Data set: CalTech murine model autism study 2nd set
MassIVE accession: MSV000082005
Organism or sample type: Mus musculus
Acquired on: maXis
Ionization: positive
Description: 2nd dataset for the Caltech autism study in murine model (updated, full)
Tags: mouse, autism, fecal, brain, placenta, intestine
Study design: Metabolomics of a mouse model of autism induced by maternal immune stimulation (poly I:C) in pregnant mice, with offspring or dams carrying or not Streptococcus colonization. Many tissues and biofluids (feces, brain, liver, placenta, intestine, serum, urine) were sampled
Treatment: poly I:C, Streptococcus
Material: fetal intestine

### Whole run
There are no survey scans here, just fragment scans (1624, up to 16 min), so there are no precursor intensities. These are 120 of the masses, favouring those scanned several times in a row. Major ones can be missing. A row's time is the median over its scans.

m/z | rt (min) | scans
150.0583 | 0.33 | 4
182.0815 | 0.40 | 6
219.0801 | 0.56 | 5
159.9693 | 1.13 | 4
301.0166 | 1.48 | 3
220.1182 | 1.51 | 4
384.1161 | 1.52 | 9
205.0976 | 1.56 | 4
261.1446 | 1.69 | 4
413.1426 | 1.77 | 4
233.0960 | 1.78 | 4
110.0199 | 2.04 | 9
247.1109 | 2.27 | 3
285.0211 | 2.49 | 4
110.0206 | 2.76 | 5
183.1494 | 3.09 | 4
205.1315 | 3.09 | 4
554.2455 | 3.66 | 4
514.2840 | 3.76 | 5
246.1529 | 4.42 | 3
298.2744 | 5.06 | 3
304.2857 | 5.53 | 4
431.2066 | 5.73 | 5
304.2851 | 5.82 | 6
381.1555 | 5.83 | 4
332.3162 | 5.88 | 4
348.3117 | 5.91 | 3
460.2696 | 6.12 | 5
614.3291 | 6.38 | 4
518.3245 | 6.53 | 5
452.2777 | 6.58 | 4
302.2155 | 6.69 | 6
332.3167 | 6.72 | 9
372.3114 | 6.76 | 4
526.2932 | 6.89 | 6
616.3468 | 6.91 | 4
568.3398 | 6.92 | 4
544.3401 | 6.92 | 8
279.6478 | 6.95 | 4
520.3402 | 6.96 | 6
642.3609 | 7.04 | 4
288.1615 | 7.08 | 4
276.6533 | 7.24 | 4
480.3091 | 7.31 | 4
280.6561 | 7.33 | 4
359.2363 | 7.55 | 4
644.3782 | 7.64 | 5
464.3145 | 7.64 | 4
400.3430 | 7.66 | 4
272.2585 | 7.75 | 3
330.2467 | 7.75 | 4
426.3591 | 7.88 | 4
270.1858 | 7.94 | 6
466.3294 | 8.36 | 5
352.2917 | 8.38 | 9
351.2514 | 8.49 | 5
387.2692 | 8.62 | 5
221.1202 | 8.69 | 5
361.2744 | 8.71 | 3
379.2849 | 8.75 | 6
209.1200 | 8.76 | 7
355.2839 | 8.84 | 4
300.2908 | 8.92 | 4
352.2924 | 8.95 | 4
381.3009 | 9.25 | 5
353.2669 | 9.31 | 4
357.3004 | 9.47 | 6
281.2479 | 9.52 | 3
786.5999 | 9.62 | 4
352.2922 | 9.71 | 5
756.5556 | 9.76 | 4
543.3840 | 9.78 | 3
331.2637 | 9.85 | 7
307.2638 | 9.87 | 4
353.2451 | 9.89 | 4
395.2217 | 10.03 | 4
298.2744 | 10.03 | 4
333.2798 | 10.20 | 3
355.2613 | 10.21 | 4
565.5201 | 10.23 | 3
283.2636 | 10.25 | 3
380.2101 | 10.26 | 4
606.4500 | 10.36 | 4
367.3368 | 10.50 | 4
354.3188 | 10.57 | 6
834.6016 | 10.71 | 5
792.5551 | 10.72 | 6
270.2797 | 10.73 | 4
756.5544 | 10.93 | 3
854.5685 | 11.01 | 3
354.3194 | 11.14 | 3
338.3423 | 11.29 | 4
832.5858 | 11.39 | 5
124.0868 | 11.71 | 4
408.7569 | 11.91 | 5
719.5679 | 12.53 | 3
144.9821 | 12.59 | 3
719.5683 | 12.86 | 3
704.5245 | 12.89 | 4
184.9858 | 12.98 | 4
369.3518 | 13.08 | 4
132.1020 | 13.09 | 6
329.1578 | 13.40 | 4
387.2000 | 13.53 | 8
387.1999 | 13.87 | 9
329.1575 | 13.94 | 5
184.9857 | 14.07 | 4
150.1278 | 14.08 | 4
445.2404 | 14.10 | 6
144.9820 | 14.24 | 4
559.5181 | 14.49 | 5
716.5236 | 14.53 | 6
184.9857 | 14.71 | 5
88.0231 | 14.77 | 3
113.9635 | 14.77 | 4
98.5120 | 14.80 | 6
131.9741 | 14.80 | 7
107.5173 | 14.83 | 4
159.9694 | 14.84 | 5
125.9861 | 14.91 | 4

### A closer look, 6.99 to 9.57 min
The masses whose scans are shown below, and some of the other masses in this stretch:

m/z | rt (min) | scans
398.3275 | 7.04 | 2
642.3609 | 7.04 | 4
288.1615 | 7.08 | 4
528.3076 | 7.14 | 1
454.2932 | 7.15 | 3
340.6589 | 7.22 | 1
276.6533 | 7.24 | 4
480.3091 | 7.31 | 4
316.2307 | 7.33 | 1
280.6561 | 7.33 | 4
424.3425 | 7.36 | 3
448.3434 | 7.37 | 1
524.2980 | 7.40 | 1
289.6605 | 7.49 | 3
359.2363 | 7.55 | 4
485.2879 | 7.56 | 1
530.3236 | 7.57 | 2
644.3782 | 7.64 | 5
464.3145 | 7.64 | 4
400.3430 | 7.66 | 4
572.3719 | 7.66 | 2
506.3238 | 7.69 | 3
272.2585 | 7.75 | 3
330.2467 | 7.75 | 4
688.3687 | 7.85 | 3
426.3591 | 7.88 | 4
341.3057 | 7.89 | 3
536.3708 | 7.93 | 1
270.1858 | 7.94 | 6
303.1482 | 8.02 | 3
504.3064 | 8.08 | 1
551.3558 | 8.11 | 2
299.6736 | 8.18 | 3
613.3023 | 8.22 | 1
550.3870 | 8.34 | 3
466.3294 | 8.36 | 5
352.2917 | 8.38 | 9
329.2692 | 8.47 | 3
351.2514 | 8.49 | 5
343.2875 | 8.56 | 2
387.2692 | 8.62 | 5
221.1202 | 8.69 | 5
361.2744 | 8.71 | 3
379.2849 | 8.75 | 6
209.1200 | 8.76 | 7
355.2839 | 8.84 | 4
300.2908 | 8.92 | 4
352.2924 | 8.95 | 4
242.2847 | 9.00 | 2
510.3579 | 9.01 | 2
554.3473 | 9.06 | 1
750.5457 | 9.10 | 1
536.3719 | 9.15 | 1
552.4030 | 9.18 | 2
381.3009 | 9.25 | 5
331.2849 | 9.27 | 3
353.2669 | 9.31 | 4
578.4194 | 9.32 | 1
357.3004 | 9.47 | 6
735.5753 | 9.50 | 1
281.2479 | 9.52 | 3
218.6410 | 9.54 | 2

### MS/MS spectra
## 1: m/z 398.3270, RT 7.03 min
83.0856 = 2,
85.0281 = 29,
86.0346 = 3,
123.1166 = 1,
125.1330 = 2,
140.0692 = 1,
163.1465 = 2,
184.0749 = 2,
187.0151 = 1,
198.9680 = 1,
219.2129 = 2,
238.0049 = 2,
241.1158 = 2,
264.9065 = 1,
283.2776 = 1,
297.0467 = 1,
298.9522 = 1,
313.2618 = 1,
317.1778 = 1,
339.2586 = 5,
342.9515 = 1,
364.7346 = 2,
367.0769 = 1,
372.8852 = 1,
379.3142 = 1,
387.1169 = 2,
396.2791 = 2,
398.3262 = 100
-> Ion formula C23H44NO4+; adduct and structure open. Confidence 0.98.
Annotated peaks:
  83.0856: C6H11+
  85.0281: C4H5O2+
  123.1166: C9H15+
  125.1330: C9H17+
  398.3262: precursor

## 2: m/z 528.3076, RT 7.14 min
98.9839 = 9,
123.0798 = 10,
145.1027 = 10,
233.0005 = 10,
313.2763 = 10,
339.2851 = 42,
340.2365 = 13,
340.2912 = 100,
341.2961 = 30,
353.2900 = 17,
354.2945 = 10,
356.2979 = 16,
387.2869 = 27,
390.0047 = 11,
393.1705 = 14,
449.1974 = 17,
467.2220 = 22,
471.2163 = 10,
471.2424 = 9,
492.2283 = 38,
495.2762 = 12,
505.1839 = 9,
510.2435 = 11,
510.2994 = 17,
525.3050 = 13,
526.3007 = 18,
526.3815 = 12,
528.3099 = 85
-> Tentative composition C27H47NO7P+. A better scan would help confirm this.

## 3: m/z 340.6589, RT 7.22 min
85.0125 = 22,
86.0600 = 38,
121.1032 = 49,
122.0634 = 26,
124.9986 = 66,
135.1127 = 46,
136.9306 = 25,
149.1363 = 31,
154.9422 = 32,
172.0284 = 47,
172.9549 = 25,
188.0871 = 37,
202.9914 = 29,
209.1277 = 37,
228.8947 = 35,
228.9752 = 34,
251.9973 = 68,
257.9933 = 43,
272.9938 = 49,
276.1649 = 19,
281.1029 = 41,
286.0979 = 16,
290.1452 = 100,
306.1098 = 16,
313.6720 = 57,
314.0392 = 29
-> Small ions: 135.1127 C5H15N2O2+, 86.0600 C4H8NO+.

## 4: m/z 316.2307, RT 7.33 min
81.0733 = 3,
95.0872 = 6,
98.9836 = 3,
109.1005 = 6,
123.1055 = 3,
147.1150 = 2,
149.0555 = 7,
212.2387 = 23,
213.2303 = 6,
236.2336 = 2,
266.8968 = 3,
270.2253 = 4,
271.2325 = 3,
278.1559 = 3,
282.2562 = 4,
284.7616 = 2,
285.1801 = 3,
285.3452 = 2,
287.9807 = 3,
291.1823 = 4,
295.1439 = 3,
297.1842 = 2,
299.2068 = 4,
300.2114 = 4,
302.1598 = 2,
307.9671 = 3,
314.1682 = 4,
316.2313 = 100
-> Mass differences fit CH2O2 to 270.2253. Small ions: 109.1005 C8H13+.

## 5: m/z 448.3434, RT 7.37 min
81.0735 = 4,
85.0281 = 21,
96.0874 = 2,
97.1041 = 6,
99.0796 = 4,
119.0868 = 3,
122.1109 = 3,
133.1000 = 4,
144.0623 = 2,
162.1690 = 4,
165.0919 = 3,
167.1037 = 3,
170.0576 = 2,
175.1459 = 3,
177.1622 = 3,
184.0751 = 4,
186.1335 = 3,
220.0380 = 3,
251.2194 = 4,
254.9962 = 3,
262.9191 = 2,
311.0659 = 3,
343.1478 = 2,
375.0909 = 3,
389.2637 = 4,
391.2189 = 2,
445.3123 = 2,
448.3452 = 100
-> Small ions: 85.0281 C4H5O2+.

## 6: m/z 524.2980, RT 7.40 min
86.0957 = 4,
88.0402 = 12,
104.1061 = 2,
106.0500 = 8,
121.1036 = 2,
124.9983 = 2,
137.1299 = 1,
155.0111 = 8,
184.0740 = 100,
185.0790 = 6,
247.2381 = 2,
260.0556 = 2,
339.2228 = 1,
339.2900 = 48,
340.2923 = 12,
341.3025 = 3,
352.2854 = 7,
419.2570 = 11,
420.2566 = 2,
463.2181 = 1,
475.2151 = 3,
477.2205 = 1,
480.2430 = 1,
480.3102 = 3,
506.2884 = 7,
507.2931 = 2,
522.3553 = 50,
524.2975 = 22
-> Likely formula C24H46NO9P ([M+H]+, ion C24H47NO9P+). Confidence 0.99.
Annotated peaks:
  88.0402: C3H6NO2+
  106.0500: C3H8NO3+
  155.0111: C3H8O5P+
  184.0740: C5H15NO4P+
  339.2900: C21H39O3+ loss of C3H8NO6P
  352.2854: C21H38NO3+ loss of C3H9O6P
  419.2570: C21H40O6P+ loss of C3H7NO3
  506.2884: C24H45NO8P+ loss of H2O
  524.2975: precursor

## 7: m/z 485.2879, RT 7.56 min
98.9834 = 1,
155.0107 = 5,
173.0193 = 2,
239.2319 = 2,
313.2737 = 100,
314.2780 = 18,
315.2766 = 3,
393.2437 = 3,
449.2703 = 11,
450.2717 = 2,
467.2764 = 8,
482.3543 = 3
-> [M+H]+ of LPG 16:0, C22H45O9P; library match, given at the level the spectrum supports.
Annotated peaks:
  155.0107: C3H8O5P+
  313.2737: C19H37O3+ loss of C3H9O6P

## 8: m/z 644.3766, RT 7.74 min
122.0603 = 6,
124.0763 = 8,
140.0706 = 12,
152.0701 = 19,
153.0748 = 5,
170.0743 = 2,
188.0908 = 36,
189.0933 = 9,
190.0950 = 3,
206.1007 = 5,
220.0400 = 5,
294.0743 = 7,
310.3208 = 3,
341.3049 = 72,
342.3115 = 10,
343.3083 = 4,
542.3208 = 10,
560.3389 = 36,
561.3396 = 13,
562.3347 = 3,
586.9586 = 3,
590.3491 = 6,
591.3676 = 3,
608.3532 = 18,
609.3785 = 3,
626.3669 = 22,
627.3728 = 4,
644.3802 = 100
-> Likely formula C29H58NO12P ([M+H]+, ion C29H59NO12P+). Confidence 0.92. Class: Glycerophospholipids.
Chance of each structure for C29H58NO12P [M+H]+:
  CCCCCCCCCCCCCCCCCC(=O)OCC(O)COP(=O)(O)OCCNCC1(O)OCC(O)C(O)C1O 18%
  CCCCCCCCCCCCCCCCCC(=O)OC(CO)COP(=O)(O)OCCNCC1(O)OCC(O)C(O)C1O 17%
  something else 65%
Annotated peaks:
  122.0603: C7H8NO+
  124.0763: C7H10NO+
  140.0706: C7H10NO2+
  152.0701: C8H10NO2+
  188.0908: C8H14NO4+
  294.0743: C10H17NO7P+
  341.3049: C21H41O3+
  608.3532: C29H55NO10P+ loss of 2 H2O
  626.3669: C29H57NO11P+ loss of H2O
  644.3802: precursor

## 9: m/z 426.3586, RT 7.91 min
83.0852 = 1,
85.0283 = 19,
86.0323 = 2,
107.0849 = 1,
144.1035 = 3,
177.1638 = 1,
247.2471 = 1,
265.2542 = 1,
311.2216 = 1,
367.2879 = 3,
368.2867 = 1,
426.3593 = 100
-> Ion formula C25H48NO4+; adduct and structure open. Confidence 1.00.
Annotated peaks:
  85.0283: C4H5O2+
  426.3593: precursor

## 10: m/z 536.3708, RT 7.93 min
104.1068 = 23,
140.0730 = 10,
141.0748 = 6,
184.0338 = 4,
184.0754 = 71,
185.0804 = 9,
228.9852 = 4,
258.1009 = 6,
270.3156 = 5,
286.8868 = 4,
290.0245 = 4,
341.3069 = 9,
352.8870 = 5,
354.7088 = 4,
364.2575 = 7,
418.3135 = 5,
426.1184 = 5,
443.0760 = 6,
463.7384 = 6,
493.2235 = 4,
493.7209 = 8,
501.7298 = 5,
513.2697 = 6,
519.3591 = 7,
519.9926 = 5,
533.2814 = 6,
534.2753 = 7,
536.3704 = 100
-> Likely the lipid LPC 19:1 (C27H54NO7P, [M+H]+). Confidence 0.74.
Annotated peaks:
  104.1068: C5H14NO+
  184.0754: C12H10NO+
  270.3156: C18H40N+
  341.3069: C24H39N+•
  536.3704: precursor

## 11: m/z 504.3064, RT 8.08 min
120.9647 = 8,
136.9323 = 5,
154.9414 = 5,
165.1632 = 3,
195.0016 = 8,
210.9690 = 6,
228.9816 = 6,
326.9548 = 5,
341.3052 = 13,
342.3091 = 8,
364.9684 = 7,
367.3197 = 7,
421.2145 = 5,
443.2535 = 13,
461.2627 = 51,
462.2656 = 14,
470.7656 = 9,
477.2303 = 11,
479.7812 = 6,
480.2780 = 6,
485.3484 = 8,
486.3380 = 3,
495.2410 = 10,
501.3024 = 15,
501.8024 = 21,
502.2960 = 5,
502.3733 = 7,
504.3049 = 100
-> Tentatively the lipid LPE 18:0 (C23H48NO7P, [M+Na]+).

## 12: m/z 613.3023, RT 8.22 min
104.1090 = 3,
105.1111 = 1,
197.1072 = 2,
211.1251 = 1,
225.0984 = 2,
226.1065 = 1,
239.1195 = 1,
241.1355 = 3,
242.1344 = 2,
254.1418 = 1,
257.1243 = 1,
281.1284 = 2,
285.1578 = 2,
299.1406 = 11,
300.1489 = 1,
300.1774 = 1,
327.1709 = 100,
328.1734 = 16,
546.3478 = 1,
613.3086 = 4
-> Tentative composition C35H41N4O6+. Confidence 0.83.
Annotated peaks:
  299.1406: C20H17N3+•
  327.1709: C19H23N2O3+
  613.3086: precursor

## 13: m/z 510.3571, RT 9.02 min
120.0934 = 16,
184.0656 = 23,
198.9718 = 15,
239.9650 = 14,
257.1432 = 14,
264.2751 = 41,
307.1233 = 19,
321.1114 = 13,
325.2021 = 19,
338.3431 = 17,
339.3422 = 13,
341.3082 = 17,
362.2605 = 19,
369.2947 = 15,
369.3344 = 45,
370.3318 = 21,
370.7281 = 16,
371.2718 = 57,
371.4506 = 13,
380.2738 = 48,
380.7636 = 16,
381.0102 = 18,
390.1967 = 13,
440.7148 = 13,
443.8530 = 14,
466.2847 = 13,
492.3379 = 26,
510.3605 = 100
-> LPE 20:0, C25H52NO7P, [M+H]+; lysophosphatidylethanolamine by its class-specific fragments.
Annotated peaks:
  338.3431: C22H44NO+ loss of C3H9O6P
  341.3082: C24H39N+•
  369.3344: C23H45O3+ loss of C2H8NO4P
  370.3318: C22H44NO3+ loss of C3H9O4P
  510.3605: precursor

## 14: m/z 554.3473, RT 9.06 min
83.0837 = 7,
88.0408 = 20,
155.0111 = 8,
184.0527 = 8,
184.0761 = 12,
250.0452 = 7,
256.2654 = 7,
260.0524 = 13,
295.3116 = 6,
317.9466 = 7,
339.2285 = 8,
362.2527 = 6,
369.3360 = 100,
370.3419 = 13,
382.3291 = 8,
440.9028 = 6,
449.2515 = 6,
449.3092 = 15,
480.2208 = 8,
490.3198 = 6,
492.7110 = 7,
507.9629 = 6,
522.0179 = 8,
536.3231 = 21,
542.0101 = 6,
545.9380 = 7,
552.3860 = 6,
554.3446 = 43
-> Tentatively the lipid LPS 20:0 (C26H52NO9P, [M+H]+). Confidence 0.56.
Annotated peaks:
  155.0111: C3H8O5P+
  184.0761: C12H10NO+
  260.0524: C6H15NO8P+
  339.2285: C16H36O5P+
  362.2527: C18H36NO6+ loss of C8H17O3P
  369.3360: C23H45O3+ loss of C3H8NO6P
  554.3446: precursor

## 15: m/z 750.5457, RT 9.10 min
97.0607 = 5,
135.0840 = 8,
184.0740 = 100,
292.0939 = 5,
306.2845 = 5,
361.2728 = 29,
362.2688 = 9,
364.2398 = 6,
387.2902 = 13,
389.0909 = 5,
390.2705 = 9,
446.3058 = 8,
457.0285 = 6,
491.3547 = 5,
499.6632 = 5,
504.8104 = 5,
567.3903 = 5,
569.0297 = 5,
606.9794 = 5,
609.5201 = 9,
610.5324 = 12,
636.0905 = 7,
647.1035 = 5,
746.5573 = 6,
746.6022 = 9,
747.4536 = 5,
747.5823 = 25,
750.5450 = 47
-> Tentative composition C43H77NO7P+. A better scan would help confirm this. Confidence 0.88.
Annotated peaks:
  184.0740: C5H15NO4P+
  292.0939: C11H19NO6P+
  361.2728: C23H37O3+
  362.2688: C22H36NO3+
  387.2902: C25H39O3+
  610.5324: C37H73NO3P+ loss of C6H4O4
  750.5450: precursor

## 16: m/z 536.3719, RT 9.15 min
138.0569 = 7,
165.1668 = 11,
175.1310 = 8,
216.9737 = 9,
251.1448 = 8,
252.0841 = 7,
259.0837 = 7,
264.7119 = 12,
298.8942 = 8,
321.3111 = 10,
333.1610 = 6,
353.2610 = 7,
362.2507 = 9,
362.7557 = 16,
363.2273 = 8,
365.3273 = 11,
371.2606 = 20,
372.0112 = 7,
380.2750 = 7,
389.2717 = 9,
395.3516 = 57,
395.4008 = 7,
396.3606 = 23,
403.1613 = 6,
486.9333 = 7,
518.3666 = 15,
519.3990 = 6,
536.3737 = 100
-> LPE 22:1, C27H54NO7P, [M+H]+; lysophosphatidylethanolamine by its class-specific fragments. Double-bond position and branching are not determined.
Annotated peaks:
  395.3516: C25H47O3+ loss of C2H8NO4P
  536.3737: precursor

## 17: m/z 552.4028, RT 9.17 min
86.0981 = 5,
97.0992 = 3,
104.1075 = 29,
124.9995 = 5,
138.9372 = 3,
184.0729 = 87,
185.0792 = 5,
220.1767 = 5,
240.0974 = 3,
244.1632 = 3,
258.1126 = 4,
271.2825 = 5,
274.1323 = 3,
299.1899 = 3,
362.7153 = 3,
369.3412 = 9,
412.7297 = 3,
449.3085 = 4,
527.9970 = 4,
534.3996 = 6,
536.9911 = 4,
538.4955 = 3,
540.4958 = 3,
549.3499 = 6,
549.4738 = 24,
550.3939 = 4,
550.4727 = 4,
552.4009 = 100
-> Lipid: LPC 20:0 (C28H58NO7P, [M+H]+).
Annotated peaks:
  104.1075: C5H14NO+
  124.9995: C2H6O4P+
  184.0729: C5H15NO4P+

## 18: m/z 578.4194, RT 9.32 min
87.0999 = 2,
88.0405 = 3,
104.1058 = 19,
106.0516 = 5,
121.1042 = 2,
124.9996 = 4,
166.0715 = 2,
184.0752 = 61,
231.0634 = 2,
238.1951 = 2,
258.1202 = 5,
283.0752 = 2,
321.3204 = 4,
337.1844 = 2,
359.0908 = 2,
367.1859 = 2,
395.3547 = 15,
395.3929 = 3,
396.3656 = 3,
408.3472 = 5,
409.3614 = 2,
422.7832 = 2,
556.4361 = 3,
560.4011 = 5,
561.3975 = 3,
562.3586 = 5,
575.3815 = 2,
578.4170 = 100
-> Tentatively the lipid LPC 22:1 (C30H60NO7P, [M+H]+). A better scan would help confirm this. Confidence 0.69.
Annotated peaks:
  124.9996: C2H6O4P+
  184.0752: C12H10NO+
  395.3547: C28H45N+•
  408.3472: C25H46NO3+
  578.4170: precursor

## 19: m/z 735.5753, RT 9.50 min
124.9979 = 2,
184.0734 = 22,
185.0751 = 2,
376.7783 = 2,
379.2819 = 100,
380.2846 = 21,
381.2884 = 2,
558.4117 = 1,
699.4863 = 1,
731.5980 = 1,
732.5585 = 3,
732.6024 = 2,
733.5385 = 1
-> Ion formula C42H80NaO8+; adduct and structure open. Confidence 0.95.
Annotated peaks:
  379.2819: C21H40NaO4+

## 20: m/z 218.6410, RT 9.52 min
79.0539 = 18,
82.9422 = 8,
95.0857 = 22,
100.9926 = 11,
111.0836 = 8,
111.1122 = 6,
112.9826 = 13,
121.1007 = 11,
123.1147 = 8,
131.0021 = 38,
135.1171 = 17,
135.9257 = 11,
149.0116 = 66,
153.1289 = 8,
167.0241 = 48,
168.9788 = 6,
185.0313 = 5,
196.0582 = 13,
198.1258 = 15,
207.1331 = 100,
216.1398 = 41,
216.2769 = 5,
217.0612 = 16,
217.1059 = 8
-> Unknown.

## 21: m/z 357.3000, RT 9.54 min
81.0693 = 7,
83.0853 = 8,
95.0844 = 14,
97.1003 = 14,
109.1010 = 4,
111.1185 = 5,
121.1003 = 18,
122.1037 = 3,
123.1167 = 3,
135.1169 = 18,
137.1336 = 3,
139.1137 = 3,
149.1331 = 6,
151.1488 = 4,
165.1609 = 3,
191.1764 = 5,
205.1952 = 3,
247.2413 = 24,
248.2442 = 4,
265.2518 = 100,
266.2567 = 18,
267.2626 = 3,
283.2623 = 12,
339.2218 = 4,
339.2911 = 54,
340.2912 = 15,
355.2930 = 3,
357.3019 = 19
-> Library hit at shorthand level: MG 18:1 | C21H40O4 | [M+H]+. Double-bond position and branching are not determined.
Annotated peaks:
  81.0693: C6H9+
  83.0853: C6H11+
  97.1003: C7H13+
  109.1010: C8H13+
  121.1003: C9H13+
  123.1167: C9H15+
  135.1169: C10H15+
  149.1331: C11H17+
  151.1488: C11H19+
  247.2413: C18H31+
  265.2518: C18H33O+ loss of C3H8O3
  283.2623: C18H35O2+ loss of C3H6O2
  357.3019: precursor

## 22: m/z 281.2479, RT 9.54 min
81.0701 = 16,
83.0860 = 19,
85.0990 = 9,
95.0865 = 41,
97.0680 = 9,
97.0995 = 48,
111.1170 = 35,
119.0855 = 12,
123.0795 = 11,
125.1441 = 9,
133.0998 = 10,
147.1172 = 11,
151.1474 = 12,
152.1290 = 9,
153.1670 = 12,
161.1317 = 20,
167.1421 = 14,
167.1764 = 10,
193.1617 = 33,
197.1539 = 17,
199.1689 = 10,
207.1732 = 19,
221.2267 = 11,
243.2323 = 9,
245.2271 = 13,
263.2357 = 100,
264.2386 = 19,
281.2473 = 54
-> Ion formula C18H33O2+; adduct and structure open. Confidence 1.00.
Annotated peaks:
  81.0701: C6H9+
  83.0860: C6H11+ loss of C12H22O2
  95.0865: C7H11+ loss of C11H22O2
  111.1170: C8H15+ loss of C10H18O2
  119.0855: C9H11+
  123.0795: C8H11O+ loss of C10H22O
  147.1172: C11H15+
  151.1474: C11H19+ loss of C7H14O2
  167.1421: C11H19O+ loss of C7H14O
  197.1539: C12H21O2+ loss of C6H12
  199.1689: C12H23O2+ loss of C6H10
  207.1732: C14H23O+ loss of C4H10O
  221.2267: C16H29+ loss of C2H4O2
  243.2323: C15H31O2+ loss of C3H2
  245.2271: C18H29+ loss of 2 H2O
  263.2357: C18H31O+ loss of H2O
  281.2473: precursor

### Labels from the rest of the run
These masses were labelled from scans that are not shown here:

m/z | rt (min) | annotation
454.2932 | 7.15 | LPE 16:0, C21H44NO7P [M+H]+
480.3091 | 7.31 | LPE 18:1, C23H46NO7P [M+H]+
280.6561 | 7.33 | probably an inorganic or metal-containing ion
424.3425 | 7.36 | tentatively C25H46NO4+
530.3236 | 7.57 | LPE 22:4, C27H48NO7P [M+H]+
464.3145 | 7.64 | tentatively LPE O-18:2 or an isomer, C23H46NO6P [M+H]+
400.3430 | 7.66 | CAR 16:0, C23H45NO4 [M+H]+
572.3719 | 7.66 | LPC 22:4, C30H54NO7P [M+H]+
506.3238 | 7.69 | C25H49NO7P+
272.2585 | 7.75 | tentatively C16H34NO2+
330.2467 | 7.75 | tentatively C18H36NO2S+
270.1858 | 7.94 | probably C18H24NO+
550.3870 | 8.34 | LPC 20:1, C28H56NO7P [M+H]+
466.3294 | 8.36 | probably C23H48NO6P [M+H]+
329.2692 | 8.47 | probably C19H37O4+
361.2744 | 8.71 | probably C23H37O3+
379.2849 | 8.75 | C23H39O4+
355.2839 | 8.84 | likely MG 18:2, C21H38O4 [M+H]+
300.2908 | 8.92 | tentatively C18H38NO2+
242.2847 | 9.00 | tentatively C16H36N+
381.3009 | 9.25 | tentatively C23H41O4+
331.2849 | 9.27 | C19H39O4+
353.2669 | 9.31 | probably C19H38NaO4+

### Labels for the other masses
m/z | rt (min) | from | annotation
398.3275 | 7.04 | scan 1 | C23H44NO4+
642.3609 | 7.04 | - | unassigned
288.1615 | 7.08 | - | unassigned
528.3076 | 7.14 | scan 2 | tentatively C27H47NO7P+
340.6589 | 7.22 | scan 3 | unassigned
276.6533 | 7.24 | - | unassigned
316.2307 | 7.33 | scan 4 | unassigned
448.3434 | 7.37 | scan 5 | unassigned
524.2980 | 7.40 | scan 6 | probably C24H46NO9P [M+H]+
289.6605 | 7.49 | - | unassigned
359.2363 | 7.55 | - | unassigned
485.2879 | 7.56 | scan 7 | putatively LPG 16:0, C22H45O9P [M+H]+
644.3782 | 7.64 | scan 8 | probably C29H58NO12P [M+H]+
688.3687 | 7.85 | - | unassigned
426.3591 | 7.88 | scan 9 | C25H48NO4+
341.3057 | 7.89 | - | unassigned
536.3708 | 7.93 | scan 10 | likely LPC 19:1, C27H54NO7P [M+H]+
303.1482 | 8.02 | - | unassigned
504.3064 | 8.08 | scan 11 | tentatively LPE 18:0, C23H48NO7P [M+Na]+
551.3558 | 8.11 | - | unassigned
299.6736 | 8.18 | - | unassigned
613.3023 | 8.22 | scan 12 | tentatively C35H41N4O6+
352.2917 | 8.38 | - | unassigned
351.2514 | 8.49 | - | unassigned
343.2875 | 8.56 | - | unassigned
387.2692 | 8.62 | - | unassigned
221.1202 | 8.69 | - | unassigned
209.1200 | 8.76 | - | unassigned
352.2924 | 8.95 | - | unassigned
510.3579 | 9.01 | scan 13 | LPE 20:0, C25H52NO7P [M+H]+
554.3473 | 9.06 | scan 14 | tentatively LPS 20:0, C26H52NO9P [M+H]+
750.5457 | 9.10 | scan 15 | tentatively C43H77NO7P+
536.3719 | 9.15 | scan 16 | LPE 22:1, C27H54NO7P [M+H]+
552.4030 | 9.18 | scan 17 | LPC 20:0, C28H58NO7P [M+H]+
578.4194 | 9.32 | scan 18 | tentatively LPC 22:1, C30H60NO7P [M+H]+
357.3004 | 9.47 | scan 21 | putatively MG 18:1, C21H40O4 [M+H]+
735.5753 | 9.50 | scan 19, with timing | probably [2M+Na]+ of the molecule that gives 357.3004 (putatively MG 18:1)
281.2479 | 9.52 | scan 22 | C18H33O2+
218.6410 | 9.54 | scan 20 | unassigned

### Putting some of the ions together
- At 9.47 min, 2 masses probably come from one molecule, putatively MG 18:1 (C21H40O4): 357.3004 [M+H]+ and 735.5753 [2M+Na]+.